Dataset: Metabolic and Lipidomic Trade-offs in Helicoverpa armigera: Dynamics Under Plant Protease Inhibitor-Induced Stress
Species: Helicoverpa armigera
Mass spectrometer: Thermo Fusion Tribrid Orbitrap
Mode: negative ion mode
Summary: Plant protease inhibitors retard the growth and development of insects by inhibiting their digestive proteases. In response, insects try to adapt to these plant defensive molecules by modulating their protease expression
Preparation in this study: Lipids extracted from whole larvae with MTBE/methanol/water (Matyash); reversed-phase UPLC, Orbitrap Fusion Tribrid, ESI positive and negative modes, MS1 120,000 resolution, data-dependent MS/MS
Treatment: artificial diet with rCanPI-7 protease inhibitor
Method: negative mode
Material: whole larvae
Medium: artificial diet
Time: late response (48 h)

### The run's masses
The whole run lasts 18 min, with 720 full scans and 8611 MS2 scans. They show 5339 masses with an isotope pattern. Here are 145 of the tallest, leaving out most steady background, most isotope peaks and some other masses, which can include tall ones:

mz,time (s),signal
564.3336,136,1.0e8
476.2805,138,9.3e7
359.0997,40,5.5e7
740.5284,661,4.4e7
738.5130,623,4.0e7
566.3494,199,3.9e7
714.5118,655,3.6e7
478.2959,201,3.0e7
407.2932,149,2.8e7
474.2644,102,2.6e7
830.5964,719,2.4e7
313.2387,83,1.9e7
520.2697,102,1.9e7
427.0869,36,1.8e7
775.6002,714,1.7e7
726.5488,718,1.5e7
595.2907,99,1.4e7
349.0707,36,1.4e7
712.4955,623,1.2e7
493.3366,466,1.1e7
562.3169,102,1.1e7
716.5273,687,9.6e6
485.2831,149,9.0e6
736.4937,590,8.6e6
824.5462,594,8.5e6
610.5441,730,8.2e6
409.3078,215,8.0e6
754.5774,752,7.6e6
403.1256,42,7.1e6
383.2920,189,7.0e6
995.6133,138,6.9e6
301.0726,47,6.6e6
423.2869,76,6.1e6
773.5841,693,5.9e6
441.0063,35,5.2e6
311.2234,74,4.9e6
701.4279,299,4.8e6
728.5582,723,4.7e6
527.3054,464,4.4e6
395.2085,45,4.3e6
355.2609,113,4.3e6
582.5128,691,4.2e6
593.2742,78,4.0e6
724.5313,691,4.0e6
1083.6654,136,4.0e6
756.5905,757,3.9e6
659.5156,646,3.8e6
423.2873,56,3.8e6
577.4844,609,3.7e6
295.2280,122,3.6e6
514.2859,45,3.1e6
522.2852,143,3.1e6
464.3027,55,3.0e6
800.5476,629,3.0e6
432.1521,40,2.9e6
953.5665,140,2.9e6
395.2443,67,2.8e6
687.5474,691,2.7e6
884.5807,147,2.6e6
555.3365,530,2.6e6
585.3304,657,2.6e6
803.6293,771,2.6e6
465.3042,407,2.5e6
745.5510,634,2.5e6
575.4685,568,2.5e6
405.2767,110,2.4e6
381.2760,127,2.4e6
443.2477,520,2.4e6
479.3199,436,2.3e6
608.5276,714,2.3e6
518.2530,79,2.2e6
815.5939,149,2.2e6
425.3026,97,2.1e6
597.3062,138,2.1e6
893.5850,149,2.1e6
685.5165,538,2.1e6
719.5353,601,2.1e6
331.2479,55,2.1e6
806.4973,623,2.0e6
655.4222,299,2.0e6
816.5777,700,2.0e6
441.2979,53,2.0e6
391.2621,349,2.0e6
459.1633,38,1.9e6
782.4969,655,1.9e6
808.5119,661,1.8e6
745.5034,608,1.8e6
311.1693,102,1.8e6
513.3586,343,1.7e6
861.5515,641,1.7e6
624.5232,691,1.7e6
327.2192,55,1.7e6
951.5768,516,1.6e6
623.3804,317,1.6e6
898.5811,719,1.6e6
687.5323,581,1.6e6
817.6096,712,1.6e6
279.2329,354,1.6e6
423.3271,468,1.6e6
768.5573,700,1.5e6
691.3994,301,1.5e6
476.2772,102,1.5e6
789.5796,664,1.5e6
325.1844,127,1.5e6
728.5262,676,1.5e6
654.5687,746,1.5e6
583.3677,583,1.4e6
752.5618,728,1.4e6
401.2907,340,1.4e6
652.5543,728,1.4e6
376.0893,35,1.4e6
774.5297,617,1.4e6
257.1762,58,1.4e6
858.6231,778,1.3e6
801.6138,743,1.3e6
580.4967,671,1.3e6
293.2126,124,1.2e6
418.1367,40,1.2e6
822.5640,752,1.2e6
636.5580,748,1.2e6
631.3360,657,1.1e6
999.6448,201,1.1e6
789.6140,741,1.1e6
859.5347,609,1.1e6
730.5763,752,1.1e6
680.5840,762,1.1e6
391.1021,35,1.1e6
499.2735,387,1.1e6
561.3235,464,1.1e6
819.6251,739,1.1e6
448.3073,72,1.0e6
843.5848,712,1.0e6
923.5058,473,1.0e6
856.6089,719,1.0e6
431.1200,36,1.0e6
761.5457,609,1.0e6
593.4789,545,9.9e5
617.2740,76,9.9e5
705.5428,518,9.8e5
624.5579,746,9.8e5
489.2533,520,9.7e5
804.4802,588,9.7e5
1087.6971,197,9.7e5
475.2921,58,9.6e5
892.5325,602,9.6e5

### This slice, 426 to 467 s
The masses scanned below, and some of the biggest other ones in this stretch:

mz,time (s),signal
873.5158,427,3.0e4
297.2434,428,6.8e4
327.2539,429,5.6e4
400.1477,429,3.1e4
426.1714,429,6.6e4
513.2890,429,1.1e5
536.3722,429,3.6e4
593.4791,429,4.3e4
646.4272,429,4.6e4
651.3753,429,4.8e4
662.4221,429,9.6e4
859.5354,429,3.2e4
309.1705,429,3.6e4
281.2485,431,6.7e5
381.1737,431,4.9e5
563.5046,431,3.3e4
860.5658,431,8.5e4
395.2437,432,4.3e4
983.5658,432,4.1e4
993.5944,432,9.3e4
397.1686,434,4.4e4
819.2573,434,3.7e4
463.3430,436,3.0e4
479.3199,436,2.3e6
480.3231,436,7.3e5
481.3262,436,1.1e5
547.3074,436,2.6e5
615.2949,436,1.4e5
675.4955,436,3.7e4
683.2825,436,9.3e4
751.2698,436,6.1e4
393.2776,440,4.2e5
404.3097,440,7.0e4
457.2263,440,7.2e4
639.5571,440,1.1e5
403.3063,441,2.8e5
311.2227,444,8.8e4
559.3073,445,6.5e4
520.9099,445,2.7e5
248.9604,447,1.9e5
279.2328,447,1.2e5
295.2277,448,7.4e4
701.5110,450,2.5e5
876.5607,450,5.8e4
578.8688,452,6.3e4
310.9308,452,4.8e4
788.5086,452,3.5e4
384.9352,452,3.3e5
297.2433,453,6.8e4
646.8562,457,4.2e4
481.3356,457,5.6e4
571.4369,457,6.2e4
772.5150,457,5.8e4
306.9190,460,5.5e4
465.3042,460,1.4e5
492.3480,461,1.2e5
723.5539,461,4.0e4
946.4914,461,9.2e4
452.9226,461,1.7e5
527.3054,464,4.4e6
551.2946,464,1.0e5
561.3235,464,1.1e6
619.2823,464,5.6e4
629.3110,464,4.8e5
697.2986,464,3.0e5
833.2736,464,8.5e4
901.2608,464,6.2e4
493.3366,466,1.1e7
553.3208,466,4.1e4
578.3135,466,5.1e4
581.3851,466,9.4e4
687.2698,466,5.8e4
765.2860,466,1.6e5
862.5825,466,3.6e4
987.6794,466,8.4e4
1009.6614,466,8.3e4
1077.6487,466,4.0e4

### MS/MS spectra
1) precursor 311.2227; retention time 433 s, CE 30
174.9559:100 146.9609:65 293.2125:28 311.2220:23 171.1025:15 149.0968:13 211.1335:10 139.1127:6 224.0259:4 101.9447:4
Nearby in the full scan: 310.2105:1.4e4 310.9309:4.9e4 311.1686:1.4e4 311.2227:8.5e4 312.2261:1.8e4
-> Best ion formula, uncertain: C18H31O4-. Some main peaks are unassigned, so the spectrum may be mixed.

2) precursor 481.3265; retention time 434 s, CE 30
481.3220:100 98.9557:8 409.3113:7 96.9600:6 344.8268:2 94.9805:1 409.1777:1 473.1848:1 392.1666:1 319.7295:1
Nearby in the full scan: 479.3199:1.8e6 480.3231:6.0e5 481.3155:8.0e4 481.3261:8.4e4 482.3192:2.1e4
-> Best ion formula, uncertain: C28H47O4S-. What was isolated is the M+2 isotope of that ion. (p = 0.66) The spectrum may be mixed.

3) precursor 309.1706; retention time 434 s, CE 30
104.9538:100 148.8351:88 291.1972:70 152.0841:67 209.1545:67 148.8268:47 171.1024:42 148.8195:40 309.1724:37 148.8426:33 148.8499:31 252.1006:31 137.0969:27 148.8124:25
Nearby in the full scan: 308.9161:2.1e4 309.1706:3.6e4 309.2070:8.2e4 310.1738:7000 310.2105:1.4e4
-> Best ion formula, uncertain: C17H25O5-. This spectrum alone may not be enough to confirm it. Some main peaks are unassigned, so the spectrum may be mixed. The spectrum may be mixed.

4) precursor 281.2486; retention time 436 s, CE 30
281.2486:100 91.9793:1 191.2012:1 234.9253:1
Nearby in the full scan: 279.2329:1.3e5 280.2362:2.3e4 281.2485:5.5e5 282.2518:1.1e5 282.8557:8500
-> Best ion formula, uncertain: C18H33O2-.

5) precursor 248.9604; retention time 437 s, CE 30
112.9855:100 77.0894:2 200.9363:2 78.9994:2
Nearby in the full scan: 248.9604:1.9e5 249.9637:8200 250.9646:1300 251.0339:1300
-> Likely inorganic or metal-containing ion. (p = 0.65)

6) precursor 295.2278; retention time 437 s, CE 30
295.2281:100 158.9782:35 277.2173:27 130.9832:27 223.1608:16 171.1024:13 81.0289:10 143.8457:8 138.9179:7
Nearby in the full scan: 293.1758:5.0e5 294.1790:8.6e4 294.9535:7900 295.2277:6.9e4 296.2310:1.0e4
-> Composition C18H31O3-; not identified further.

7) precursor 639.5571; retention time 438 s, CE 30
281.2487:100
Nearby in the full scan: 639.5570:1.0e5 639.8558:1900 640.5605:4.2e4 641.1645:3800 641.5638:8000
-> Best ion formula, uncertain: C39H75O6-.
Annotated peaks:
  281.2487 C18H33O2-

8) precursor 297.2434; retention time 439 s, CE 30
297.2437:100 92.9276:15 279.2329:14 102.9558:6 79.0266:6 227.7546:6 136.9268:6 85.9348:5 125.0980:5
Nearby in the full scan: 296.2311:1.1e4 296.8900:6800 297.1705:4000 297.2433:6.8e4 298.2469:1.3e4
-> Composition C18H33O3-; not identified further.

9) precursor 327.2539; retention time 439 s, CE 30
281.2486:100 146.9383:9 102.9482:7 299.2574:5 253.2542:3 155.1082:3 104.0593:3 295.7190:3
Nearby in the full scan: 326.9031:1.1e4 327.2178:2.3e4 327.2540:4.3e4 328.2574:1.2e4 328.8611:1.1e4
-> Composition C19H35O4-; not identified further. (p = 0.99).
Annotated peaks:
  299.2574 C18H35O3- loss of CO
  281.2486 C18H33O2- loss of CH2O2

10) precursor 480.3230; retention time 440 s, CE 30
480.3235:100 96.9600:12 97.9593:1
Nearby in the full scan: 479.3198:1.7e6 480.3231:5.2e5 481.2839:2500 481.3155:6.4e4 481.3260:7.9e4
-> Best ion formula, uncertain: C28H47O4S-. What was isolated is the M+1 isotope of that ion. (p = 0.72)

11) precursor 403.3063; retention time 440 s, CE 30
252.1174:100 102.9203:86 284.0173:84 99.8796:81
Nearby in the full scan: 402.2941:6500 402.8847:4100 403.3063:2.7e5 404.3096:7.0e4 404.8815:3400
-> Best ion formula, uncertain: C22H43O6-. This scan alone may not settle the call. Some main peaks are unassigned, so the spectrum may be mixed.

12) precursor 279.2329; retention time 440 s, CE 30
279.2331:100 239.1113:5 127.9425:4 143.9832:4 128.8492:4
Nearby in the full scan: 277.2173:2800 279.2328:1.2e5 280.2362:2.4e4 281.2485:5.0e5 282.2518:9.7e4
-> Best ion formula, uncertain: C18H31O2-. May be an in-source fragment.

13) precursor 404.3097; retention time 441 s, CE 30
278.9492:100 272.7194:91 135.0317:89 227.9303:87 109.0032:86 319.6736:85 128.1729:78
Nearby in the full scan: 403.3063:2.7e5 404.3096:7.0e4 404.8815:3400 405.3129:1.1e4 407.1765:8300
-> Best ion formula, uncertain: C22H43O6-. What was isolated is the M+1 isotope of that ion.

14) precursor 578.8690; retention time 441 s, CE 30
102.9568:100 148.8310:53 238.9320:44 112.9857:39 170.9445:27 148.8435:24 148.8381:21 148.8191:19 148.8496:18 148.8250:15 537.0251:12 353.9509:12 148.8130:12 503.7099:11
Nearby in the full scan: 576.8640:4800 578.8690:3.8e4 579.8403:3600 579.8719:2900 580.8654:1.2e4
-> Likely inorganic or metal-containing ion. (p = 0.80)

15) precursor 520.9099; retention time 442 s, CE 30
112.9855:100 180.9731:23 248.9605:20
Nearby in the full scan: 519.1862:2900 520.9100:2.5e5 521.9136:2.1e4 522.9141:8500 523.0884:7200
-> Likely inorganic or metal-containing ion. (p = 0.80)

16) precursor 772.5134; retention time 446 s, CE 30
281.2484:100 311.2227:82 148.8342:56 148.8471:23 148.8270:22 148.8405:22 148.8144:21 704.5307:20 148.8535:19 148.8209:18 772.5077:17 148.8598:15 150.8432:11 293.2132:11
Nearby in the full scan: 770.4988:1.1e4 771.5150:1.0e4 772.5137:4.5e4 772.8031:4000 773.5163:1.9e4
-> Probably PE 36:3;O2, C41H76NO10P, as [M-H]-.

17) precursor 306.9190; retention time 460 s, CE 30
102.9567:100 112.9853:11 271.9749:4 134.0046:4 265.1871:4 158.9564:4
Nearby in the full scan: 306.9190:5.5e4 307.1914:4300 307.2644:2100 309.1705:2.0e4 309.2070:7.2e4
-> Likely inorganic or metal-containing ion. (p = 0.65)

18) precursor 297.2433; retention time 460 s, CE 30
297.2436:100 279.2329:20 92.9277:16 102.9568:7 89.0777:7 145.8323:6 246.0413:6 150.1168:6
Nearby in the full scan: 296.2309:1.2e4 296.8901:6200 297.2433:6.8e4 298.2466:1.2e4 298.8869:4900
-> Composition C18H33O3-; not identified further.

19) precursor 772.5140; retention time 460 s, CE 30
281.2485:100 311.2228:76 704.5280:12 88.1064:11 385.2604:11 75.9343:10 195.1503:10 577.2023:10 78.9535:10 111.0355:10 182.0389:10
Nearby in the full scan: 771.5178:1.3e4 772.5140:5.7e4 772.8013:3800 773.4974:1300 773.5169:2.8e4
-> Probably PE 36:3;O2, C41H76NO10P, as [M-H]-. (p = 0.89).
Annotated peaks:
  385.2604 C21H37O6-
  311.2228 C18H31O4-
  281.2485 C18H33O2-

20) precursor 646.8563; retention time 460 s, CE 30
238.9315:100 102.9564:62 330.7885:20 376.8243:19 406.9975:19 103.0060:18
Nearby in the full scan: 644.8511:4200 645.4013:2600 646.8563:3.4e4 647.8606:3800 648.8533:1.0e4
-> Likely inorganic or metal-containing ion. (p = 0.65)

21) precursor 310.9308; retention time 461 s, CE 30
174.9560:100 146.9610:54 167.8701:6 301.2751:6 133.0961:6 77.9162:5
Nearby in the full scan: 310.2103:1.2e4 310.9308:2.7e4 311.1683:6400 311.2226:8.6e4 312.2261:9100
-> Likely inorganic or metal-containing ion. (p = 0.65) The spectrum may be mixed.

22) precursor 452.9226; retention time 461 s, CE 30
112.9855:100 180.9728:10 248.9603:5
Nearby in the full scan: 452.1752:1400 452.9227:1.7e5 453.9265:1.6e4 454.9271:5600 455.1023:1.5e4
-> Likely inorganic or metal-containing ion. (p = 0.80)

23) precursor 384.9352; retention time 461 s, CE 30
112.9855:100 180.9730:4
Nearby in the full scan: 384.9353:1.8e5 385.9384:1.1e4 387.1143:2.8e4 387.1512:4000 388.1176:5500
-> Likely salt cluster ion: C6O6F9Na2-. (p = 0.94)

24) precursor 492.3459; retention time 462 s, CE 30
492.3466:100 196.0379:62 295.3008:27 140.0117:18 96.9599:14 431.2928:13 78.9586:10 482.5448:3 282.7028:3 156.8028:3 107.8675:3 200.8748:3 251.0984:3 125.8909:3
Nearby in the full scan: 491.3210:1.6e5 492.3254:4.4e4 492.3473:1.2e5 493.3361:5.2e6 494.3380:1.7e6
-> Composition C25H51NO6P-; not identified further. (p = 0.98).
Annotated peaks:
  492.3466 C25H51NO6P- precursor
  431.2928 C23H44O5P- loss of C2H7NO
  295.3008 C20H39O- loss of C5H12NO5P
  196.0379 C5H11NO5P-
  140.0117 C2H7NO4P-
  78.9586 O3P-

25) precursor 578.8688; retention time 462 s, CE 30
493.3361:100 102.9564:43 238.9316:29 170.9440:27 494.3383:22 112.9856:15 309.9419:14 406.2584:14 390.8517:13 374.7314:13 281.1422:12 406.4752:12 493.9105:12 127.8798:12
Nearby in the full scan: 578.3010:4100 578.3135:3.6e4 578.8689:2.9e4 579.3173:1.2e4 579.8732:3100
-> Likely inorganic or metal-containing ion. (p = 0.80) The spectrum may be mixed.

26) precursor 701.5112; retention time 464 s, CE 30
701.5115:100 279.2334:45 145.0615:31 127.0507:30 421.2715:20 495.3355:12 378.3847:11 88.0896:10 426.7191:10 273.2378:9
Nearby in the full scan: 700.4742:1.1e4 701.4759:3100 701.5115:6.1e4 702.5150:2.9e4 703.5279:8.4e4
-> Best ion formula, uncertain: C41H69N2O7-. (p = 0.66).
Annotated peaks:
  701.5115 C41H69N2O7- precursor
  421.2715 C23H37N2O5-
  279.2334 C18H31O2-
  145.0615 C5H9N2O3-
  127.0507 C5H7N2O2-

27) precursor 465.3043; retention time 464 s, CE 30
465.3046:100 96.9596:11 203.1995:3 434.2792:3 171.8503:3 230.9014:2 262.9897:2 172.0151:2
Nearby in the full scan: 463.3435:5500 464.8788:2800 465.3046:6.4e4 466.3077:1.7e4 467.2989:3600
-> Tentatively cholesterol sulfate, CC(C)CCCC(C)C1CCC2C3CC=C4CC(OS(=O)(=O)O)CCC4(C)C3CCC12C (C27H46O4S, [M-H]-).

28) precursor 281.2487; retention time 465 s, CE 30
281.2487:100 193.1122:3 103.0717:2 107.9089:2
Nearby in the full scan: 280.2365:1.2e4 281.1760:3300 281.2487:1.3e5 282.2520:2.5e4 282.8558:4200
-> Best ion formula, uncertain: C18H33O2-. May be an in-source fragment.

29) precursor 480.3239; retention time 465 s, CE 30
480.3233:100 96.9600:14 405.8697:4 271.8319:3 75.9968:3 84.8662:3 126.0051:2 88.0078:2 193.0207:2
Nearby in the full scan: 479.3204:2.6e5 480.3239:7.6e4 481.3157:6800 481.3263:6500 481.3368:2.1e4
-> Best ion formula, uncertain: C28H47O4S-. What was isolated is the M+1 isotope of that ion.

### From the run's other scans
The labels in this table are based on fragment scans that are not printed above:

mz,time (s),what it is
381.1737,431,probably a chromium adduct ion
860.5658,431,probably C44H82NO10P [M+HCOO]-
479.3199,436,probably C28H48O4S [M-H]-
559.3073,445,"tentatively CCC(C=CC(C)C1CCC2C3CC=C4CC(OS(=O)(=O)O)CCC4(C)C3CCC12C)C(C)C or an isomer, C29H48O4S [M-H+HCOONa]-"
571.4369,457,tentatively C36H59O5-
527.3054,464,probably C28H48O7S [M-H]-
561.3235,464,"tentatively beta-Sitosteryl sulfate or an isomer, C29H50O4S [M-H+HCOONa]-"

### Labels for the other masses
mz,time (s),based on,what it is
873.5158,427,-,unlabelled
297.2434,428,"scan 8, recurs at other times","probably C18H33O3- (perhaps background, or a peak's tail)"
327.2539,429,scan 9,C19H35O4-
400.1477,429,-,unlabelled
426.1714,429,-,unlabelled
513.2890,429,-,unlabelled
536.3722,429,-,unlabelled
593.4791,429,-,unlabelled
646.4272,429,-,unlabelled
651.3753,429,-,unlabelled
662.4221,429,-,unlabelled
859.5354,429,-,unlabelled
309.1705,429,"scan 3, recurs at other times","tentatively C17H25O5- (the spectrum may be mixed) (perhaps background, or a peak's tail)"
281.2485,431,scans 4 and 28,tentatively C18H33O2-
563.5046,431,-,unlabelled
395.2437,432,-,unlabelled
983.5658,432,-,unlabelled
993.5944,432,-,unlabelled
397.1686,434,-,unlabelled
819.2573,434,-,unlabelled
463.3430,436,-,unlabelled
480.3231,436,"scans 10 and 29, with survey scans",probably an isotope peak of 479.3199
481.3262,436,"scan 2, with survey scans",probably an isotope peak of 479.3199
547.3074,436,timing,probably [M-H+HCOONa]- of the molecule that gives 479.3199 (C28H48O4S)
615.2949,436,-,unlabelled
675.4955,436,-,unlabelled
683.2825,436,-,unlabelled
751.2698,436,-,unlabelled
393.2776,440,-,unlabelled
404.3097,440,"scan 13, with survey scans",probably an isotope peak of 403.3063
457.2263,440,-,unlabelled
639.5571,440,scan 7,tentatively C39H75O6-
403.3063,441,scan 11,tentatively C22H43O6- (the spectrum may be mixed)
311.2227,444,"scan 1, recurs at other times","tentatively C18H31O4- (the spectrum may be mixed) (perhaps background, or a peak's tail)"
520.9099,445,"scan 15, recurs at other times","probably an inorganic or metal-containing ion (perhaps background, or a peak's tail)"
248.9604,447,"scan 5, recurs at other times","probably an inorganic or metal-containing ion (perhaps background, or a peak's tail)"
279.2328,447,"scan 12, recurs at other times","tentatively C18H31O2- (perhaps background, or a peak's tail)"
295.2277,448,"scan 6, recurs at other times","probably C18H31O3- (perhaps background, or a peak's tail)"
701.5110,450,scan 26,tentatively C41H69N2O7-
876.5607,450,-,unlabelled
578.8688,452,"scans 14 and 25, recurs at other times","probably an inorganic or metal-containing ion (perhaps background, or a peak's tail)"
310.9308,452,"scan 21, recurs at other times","probably an inorganic or metal-containing ion (perhaps background, or a peak's tail)"
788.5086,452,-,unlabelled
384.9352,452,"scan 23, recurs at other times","probably a salt cluster ion (perhaps background, or a peak's tail)"
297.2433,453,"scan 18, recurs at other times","probably C18H33O3- (perhaps background, or a peak's tail)"
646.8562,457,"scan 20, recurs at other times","probably an inorganic or metal-containing ion (perhaps background, or a peak's tail)"
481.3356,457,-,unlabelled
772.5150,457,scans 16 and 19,"likely PE 36:3;O2, C41H76NO10P [M-H]-"
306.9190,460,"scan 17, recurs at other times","probably an inorganic or metal-containing ion (perhaps background, or a peak's tail)"
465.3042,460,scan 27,"tentatively cholesterol sulfate, C27H46O4S [M-H]-"
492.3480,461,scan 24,C25H51NO6P-
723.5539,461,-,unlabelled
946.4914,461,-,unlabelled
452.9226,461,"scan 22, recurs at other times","probably an inorganic or metal-containing ion (perhaps background, or a peak's tail)"
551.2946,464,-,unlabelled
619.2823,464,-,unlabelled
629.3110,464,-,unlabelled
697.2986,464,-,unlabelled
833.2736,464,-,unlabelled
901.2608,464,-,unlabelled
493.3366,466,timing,probably [M-H]- of the molecule that gives 561.3235 (tentatively beta-Sitosteryl sulfate or an isomer)
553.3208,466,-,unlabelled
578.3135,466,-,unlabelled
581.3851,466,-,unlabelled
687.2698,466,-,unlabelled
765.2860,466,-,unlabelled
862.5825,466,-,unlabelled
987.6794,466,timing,probably [2M-H]- of the molecule that gives 561.3235 (tentatively beta-Sitosteryl sulfate or an isomer)
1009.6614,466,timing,probably [2M+Na-2H]- of the molecule that gives 561.3235 (tentatively beta-Sitosteryl sulfate or an isomer)
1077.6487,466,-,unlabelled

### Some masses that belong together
- At 436 s, 2 masses probably come from one molecule, C28H48O4S: 479.3199 [M-H]- and 547.3074 [M-H+HCOONa]-.
- At 464 s, 4 masses probably come from one molecule, tentatively beta-Sitosteryl sulfate or an isomer (C29H50O4S): 561.3235 [M-H+HCOONa]-, 493.3366 [M-H]-, 987.6794 [2M-H]- and 1009.6614 [2M+Na-2H]-.